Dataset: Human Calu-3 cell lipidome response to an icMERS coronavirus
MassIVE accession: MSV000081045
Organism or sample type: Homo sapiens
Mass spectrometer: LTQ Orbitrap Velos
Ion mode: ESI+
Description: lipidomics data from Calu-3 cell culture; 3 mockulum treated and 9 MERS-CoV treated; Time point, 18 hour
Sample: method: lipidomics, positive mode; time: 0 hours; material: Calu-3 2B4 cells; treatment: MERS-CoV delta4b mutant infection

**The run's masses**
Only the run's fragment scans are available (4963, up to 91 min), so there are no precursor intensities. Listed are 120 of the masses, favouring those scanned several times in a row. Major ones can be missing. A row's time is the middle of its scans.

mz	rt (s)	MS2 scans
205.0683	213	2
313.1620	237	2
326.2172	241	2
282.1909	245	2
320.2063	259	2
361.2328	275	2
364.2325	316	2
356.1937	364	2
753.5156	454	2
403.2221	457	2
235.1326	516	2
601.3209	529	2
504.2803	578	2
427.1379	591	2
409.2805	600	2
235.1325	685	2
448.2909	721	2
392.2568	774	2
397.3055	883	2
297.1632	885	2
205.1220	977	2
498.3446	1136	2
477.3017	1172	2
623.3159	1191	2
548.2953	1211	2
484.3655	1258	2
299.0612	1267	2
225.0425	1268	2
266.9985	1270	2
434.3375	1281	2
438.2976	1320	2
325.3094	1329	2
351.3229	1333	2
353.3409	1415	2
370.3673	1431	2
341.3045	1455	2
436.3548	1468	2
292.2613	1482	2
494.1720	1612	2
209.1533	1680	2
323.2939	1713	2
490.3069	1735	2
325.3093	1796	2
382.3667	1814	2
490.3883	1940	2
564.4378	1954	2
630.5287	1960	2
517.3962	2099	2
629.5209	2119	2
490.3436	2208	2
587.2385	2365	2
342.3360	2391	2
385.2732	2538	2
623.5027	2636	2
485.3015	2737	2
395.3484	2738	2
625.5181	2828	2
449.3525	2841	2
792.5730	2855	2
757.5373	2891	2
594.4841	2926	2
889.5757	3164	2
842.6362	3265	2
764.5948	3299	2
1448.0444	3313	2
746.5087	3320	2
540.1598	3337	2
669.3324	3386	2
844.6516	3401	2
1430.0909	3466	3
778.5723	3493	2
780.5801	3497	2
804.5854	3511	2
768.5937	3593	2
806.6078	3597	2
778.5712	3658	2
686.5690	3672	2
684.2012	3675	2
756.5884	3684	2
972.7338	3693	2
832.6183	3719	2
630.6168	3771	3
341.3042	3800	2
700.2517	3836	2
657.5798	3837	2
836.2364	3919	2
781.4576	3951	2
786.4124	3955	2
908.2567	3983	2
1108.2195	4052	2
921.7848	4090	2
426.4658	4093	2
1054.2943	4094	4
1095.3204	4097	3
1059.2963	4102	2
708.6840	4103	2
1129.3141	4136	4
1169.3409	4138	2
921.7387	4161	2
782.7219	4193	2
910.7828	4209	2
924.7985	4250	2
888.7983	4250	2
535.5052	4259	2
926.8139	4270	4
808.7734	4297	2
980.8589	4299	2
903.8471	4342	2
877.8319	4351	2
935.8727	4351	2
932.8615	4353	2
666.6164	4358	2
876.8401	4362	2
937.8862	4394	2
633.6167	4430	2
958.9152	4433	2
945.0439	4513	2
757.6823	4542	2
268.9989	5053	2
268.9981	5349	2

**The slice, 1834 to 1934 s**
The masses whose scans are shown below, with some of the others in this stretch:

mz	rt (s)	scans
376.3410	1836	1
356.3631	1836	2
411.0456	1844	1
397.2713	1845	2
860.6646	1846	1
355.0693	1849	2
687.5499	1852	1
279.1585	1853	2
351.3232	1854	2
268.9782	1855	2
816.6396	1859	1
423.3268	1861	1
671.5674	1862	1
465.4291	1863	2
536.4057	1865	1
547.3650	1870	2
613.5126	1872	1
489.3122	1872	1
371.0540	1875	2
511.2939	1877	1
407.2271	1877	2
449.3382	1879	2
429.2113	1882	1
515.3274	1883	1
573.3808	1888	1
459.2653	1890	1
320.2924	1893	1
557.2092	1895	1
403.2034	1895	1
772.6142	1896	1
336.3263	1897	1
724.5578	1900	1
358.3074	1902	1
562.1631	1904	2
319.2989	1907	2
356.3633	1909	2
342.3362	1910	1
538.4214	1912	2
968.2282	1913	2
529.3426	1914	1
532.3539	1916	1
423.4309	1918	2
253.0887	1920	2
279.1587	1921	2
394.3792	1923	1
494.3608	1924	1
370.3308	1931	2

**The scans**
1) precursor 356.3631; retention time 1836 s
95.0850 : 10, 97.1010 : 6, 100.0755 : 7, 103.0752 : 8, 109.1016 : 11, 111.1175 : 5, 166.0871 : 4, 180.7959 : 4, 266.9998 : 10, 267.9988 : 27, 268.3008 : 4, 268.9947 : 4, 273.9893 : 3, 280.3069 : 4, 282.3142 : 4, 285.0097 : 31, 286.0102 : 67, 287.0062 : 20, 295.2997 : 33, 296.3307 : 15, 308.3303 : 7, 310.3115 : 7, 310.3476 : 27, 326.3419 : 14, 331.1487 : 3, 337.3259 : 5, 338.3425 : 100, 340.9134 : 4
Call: Small ions: 109.1016 C8H13+, 97.1010 C7H13+, 95.0850 C7H11+. No confident formula. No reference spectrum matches.

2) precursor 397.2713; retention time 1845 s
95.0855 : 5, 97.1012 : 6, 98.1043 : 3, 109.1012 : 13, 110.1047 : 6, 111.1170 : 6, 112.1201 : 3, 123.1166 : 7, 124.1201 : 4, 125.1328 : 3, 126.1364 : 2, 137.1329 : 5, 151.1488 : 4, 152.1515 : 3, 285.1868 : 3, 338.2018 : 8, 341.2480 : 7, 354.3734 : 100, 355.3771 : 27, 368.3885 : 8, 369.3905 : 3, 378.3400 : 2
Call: Small ions: 137.1329 C10H17+, 123.1166 C9H15+, 111.1170 C8H15+, 109.1012 C8H13+, 97.1012 C7H13+, 95.0855 C7H11+. No confident formula. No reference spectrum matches.

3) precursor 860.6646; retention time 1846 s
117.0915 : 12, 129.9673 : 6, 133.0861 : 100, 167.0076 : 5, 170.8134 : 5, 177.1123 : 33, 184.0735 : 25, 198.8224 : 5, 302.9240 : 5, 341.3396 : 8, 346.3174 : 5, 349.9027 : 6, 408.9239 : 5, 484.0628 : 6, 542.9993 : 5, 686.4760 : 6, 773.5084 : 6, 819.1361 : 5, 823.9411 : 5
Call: Small ions: 133.0861 C6H13O3+, 117.0915 C6H13O2+. Often a marker: 133.0861 (polyethylene glycol unit); isomers are possible. No confident formula. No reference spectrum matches.

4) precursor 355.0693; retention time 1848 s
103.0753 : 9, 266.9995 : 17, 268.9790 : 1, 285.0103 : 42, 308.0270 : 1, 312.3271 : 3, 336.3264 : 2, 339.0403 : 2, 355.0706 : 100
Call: Reads as siloxane background ion. Estimated probability 0.95.

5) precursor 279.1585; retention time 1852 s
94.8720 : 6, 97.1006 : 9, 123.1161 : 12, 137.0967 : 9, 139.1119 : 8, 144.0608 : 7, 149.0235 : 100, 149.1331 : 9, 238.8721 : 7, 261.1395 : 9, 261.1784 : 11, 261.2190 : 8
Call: Ion C16H23O4+, likely [M+H]+ of C16H22O4; structure open. Estimated probability 0.92. Likely class: Benzene and substituted derivatives.
Annotated peaks: 97.1006 C7H13+ (C9H10O4 lost); 123.1161 C9H15+ (C7H8O4 lost); 137.0967 C9H13O+ (C7H10O3 lost); 139.1119 C9H15O+ (C7H8O3 lost); 149.0235 C8H5O3+ (C8H18O lost); 149.1331 C11H17+ (C5H6O4 lost)
Structure candidates for C16H22O4 [M+H]+, most likely first: 0.11 Dibutyl phthalate, CCCCOC(=O)c1ccccc1C(=O)OCCCC; 0.04 Octyl hydrogen phthalate, CCCCCCCCOC(=O)c1ccccc1C(=O)O; 0.03 Diisobutyl phthalate, CC(C)COC(=O)c1ccccc1C(=O)OCC(C)C; 0.82 other

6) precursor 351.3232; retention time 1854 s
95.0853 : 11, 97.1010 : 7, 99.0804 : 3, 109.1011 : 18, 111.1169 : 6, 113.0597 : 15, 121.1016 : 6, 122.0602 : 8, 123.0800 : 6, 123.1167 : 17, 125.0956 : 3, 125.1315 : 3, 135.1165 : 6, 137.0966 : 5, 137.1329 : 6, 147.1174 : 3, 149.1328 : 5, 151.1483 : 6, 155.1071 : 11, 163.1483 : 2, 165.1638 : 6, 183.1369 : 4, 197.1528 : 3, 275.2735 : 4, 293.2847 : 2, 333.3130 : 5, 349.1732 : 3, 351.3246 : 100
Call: Ion C23H43O2+, likely [M+H]+ of C23H42O2; structure open. Estimated probability 0.72.
Annotated peaks: 95.0853 C7H11+; 97.1010 C7H13+; 99.0804 C6H11O+; 109.1011 C8H13+; 111.1169 C8H15+; 113.0597 C6H9O2+; 121.1016 C9H13+; 123.0800 C8H11O+; 123.1167 C9H15+; 125.0956 C8H13O+; 135.1165 C10H15+; 137.0966 C9H13O+; 137.1329 C10H17+; 147.1174 C11H15+; 149.1328 C11H17+; 151.1483 C11H19+; 155.1071 C9H15O2+ (C14H28 lost); 163.1483 C12H19+ (C11H24O2 lost); 165.1638 C12H21+ (C11H22O2 lost); 275.2735 C20H35+ (C3H8O2 lost); 293.2847 C20H37O+ (C3H6O lost); 351.3246 C23H43O2+ (precursor)

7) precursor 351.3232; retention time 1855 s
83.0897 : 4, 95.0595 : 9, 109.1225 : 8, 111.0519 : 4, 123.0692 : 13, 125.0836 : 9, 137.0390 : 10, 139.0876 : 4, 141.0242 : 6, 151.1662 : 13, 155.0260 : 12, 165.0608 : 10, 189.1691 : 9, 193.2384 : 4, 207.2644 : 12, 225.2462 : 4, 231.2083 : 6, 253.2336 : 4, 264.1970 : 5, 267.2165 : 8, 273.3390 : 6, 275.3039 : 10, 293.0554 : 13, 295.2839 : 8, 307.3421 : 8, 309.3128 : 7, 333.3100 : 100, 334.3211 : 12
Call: Ion formula C23H43O2+; adduct and structure open. This scan alone may not settle the call.

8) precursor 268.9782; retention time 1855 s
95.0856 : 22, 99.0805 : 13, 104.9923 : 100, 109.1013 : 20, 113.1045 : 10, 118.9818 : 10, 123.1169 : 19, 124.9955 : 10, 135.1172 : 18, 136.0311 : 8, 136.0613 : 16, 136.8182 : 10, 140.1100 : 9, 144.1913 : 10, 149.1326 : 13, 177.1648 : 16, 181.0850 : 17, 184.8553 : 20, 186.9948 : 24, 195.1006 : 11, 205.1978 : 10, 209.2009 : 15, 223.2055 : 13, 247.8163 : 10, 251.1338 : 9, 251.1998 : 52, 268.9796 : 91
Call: No confident formula. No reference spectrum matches.

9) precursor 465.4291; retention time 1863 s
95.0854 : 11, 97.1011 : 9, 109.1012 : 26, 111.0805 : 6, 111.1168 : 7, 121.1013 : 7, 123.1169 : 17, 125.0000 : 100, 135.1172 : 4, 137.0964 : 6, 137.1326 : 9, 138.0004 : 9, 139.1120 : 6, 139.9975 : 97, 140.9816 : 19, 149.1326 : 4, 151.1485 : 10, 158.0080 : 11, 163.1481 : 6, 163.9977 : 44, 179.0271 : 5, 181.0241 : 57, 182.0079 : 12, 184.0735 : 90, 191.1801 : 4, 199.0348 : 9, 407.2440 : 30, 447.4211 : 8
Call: Small ions: 163.1481 C12H19+, 151.1485 C11H19+, 139.1120 C9H15O+, 137.1326 C10H17+, 137.0964 C9H13O+, 123.1169 C9H15+, 121.1013 C9H13+, 111.1168 C8H15+, 111.0805 C7H11O+, 109.1012 C8H13+, 97.1011 C7H13+, 95.0854 C7H11+. No confident formula. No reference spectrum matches.

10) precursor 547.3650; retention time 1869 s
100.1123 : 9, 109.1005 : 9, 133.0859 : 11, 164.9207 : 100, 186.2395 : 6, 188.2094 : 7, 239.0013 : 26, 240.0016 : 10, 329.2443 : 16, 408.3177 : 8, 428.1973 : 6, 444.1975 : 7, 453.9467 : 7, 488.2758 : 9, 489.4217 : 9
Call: Small ions: 133.0859 C6H13O3+, 109.1005 C8H13+, 100.1123 C6H14N+. No confident formula. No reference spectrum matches.

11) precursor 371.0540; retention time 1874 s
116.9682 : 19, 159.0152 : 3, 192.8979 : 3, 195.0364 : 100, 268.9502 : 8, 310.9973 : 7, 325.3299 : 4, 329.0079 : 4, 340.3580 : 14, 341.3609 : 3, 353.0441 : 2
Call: Reads as metal adduct ion. This scan alone may not settle the call. Estimated probability 0.76.

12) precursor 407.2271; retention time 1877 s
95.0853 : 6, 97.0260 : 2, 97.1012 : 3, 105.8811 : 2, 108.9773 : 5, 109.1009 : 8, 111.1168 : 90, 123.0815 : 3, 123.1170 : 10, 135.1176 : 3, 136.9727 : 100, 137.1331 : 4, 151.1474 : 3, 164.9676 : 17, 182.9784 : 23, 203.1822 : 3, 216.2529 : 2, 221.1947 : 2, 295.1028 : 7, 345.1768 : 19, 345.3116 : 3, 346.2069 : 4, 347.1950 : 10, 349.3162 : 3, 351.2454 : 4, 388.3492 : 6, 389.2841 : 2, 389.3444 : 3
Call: Ion C20H39O4S2+, likely [M+H]+ of C20H38O4S2; structure open. Estimated probability 0.93.
Annotated peaks: 95.0853 C7H11+; 108.9773 C2H5OS2+; 109.1009 C8H13+; 111.1168 C8H15+; 123.1170 C9H15+; 136.9727 C3H5O2S2+; 137.1331 C10H17+; 164.9676 C4H5O3S2+; 182.9784 C4H7O4S2+; 295.1028 C12H23O4S2+ (C8H16 lost)
Structure candidates for C20H38O4S2 [M+H]+, most likely first: 0.26 CCCCC(CC)COC(=O)CSSCC(=O)OCC(CC)CCCC; 0.12 CC(C)CCCCCOC(=O)CSSCC(=O)OCCCCCC(C)C; 0.06 octyl 2-[(2-octoxy-2-oxoethyl)disulfanyl]acetate, CCCCCCCCOC(=O)CSSCC(=O)OCCCCCCCC; 0.56 other

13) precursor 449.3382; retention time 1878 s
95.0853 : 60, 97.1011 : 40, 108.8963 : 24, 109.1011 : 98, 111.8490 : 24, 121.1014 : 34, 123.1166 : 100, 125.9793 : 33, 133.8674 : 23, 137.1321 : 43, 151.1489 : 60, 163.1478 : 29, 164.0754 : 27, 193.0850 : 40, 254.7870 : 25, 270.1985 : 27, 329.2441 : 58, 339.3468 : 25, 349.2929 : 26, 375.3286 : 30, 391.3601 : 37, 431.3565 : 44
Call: Small ions: 163.1478 C12H19+, 151.1489 C11H19+, 137.1321 C10H17+, 123.1166 C9H15+, 121.1014 C9H13+, 109.1011 C8H13+, 97.1011 C7H13+, 95.0853 C7H11+. No confident formula. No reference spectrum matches.

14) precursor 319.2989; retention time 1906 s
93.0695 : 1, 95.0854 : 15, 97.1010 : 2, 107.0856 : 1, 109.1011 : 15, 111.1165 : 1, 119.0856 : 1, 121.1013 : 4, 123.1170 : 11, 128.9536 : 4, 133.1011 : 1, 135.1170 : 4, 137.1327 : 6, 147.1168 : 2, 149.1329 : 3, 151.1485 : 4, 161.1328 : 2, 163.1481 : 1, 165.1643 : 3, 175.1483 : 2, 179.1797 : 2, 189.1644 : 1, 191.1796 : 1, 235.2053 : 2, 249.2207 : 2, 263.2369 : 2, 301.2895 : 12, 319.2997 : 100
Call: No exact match. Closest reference: FA 18:2 ([M+H-H2O]+ 263.2369), shifted by +56.0626 (+C4H8). Ion formula C22H39O+. Likely change: C4H8 more (longer chain). The scaffold is a hypothesis.
Annotated peaks: 93.0695 C7H9+; 95.0854 C7H11+; 97.1010 C7H13+; 107.0856 C8H11+; 109.1011 C8H13+; 111.1165 C8H15+; 119.0856 C9H11+; 121.1013 C9H13+ (C13H26O lost); 123.1170 C9H15+ (C13H24O lost); 133.1011 C10H13+ (C12H26O lost); 135.1170 C10H15+ (C12H24O lost); 137.1327 C10H17+ (C12H22O lost); 147.1168 C11H15+ (C11H24O lost); 149.1329 C11H17+ (C11H22O lost); 151.1485 C11H19+ (C11H20O lost); 161.1328 C12H17+ (C10H22O lost); 163.1481 C12H19+ (C10H20O lost); 165.1643 C12H21+ (C10H18O lost); 175.1483 C13H19+ (C9H20O lost); 179.1797 C13H23+ (C9H16O lost); 189.1644 C14H21+ (C8H18O lost); 191.1796 C14H23+ (C8H16O lost); 235.2053 C16H27O+ (C6H12 lost); 263.2369 C18H31O+ (C4H8 lost); 301.2895 C22H37+ (H2O lost); 319.2997 C22H39O+ (precursor)

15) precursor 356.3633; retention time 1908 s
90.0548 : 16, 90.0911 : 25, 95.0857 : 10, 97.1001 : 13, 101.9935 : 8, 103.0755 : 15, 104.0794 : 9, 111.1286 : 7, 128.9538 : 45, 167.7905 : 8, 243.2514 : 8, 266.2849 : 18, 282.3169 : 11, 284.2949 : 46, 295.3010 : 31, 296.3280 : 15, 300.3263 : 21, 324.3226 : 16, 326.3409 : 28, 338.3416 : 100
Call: Small ions: 103.0755 C5H11O2+, 95.0857 C7H11+, 90.0911 C4H12NO+, 90.0548 C3H8NO2+. No confident formula. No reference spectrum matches.

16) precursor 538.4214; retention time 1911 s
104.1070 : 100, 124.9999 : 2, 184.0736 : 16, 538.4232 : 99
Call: Ion formula C28H61NO6P+; adduct and structure open. Estimated probability 1.00.
Annotated peaks: 104.1070 C5H14NO+; 184.0736 C5H15NO4P+; 538.4232 C28H61NO6P+ (precursor)

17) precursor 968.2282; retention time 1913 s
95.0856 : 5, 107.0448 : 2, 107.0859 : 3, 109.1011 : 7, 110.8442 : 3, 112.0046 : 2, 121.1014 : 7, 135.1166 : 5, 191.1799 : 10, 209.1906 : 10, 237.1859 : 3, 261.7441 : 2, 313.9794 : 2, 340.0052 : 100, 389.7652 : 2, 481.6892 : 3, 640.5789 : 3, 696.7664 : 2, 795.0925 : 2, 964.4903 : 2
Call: Small ions: 121.1014 C9H13+, 109.1011 C8H13+, 95.0856 C7H11+. No confident formula. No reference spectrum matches.

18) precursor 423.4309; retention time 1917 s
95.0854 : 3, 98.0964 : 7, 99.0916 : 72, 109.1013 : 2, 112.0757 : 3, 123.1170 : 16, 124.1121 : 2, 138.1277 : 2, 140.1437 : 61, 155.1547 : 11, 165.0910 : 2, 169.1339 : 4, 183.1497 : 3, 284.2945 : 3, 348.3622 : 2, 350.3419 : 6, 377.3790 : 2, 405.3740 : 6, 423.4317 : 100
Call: Tentatively N-(2,2,6,6-tetramethylpiperidin-4-yl)octadecanamide, CCCCCCCCCCCCCCCCCC(=O)NC1CC(C)(C)NC(C)(C)C1 or a related isomer (C27H54N2O, [M+H]+). Estimated probability 0.65.
Annotated peaks: 98.0964 C6H12N+; 99.0916 C5H11N2+; 112.0757 C6H10NO+; 123.1170 C9H15+; 140.1437 C9H18N+; 155.1547 C9H19N2+; 169.1339 C9H17N2O+; 183.1497 C10H19N2O+; 284.2945 C18H38NO+ (C9H17N lost); 350.3419 C23H44NO+ (C4H11N lost); 423.4317 C27H55N2O+ (precursor)

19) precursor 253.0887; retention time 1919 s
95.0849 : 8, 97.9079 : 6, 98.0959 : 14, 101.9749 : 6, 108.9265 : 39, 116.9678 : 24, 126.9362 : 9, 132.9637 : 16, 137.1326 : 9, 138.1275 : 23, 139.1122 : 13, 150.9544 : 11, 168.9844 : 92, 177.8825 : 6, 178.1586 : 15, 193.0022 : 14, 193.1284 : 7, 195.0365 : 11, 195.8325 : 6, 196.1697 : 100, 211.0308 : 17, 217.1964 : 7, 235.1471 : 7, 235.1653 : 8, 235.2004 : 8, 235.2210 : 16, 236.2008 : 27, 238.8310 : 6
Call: Small ions: 139.1122 C9H15O+. No confident formula. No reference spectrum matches.

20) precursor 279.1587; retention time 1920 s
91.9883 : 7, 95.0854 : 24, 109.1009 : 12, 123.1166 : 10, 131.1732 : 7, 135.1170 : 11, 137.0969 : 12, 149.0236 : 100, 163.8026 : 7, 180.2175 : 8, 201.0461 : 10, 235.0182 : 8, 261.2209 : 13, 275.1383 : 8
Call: Ion C16H23O4+, likely [M+H]+ of C16H22O4; structure open. Estimated probability 0.92. Likely class: Benzene and substituted derivatives.
Annotated peaks: 95.0854 C7H11+ (C9H12O4 lost); 109.1009 C8H13+ (C8H10O4 lost); 123.1166 C9H15+ (C7H8O4 lost); 135.1170 C10H15+ (C6H8O4 lost); 137.0969 C9H13O+ (C7H10O3 lost); 149.0236 C8H5O3+ (C8H18O lost)

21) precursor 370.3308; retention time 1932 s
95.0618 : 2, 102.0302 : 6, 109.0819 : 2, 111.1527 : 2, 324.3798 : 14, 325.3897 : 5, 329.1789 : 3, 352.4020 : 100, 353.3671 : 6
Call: Best ion formula, uncertain: C22H44NO3+. Some main peaks are unassigned, so the spectrum may be mixed.

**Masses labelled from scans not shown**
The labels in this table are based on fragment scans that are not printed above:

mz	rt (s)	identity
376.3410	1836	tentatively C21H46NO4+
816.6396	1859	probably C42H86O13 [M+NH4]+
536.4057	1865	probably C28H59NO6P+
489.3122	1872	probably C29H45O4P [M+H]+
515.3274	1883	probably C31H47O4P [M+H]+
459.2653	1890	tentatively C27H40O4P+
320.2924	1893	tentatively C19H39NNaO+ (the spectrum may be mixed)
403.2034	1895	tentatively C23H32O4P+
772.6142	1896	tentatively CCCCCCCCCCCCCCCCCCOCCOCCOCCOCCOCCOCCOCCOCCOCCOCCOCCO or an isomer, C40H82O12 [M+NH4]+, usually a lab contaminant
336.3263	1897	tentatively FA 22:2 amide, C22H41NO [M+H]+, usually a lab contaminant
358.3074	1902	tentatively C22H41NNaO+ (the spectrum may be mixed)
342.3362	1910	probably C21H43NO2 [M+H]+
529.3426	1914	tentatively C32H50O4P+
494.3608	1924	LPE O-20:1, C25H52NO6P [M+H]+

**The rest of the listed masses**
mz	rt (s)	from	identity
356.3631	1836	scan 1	not assigned
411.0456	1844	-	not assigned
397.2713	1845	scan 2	not assigned
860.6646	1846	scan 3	not assigned
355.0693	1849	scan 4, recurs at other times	probably a siloxane background ion (perhaps background, or a peak's tail)
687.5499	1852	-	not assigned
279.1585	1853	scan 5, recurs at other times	probably C16H22O4 [M+H]+ (perhaps background, or a peak's tail)
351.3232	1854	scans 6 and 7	probably C23H42O2 [M+H]+
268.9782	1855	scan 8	not assigned
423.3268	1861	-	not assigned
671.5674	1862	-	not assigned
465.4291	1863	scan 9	not assigned
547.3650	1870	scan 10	not assigned
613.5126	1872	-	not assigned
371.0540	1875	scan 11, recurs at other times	probably a metal adduct ion (perhaps background, or a peak's tail)
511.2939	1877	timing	probably [M+Na]+ of the molecule that gives 489.3122 (C29H45O4P)
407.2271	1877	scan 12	probably C20H38O4S2 [M+H]+
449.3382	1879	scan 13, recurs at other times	not assigned (perhaps background, or a peak's tail)
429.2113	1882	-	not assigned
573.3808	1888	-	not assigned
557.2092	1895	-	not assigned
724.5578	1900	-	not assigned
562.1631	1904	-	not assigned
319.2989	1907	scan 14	C22H39O+
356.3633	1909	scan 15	not assigned
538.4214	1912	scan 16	C28H61NO6P+
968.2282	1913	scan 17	not assigned
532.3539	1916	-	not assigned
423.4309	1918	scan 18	tentatively N-(2,2,6,6-tetramethylpiperidin-4-yl)octadecanamide or an isomer, C27H54N2O [M+H]+, usually a lab contaminant
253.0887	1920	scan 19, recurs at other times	not assigned (perhaps background, or a peak's tail)
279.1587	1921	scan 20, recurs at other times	probably C16H22O4 [M+H]+ (perhaps background, or a peak's tail)
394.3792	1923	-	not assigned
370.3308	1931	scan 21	tentatively C22H44NO3+ (the spectrum may be mixed)

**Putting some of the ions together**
- At 1872 s, 2 masses probably come from one molecule, C29H45O4P: 489.3122 [M+H]+ and 511.2939 [M+Na]+.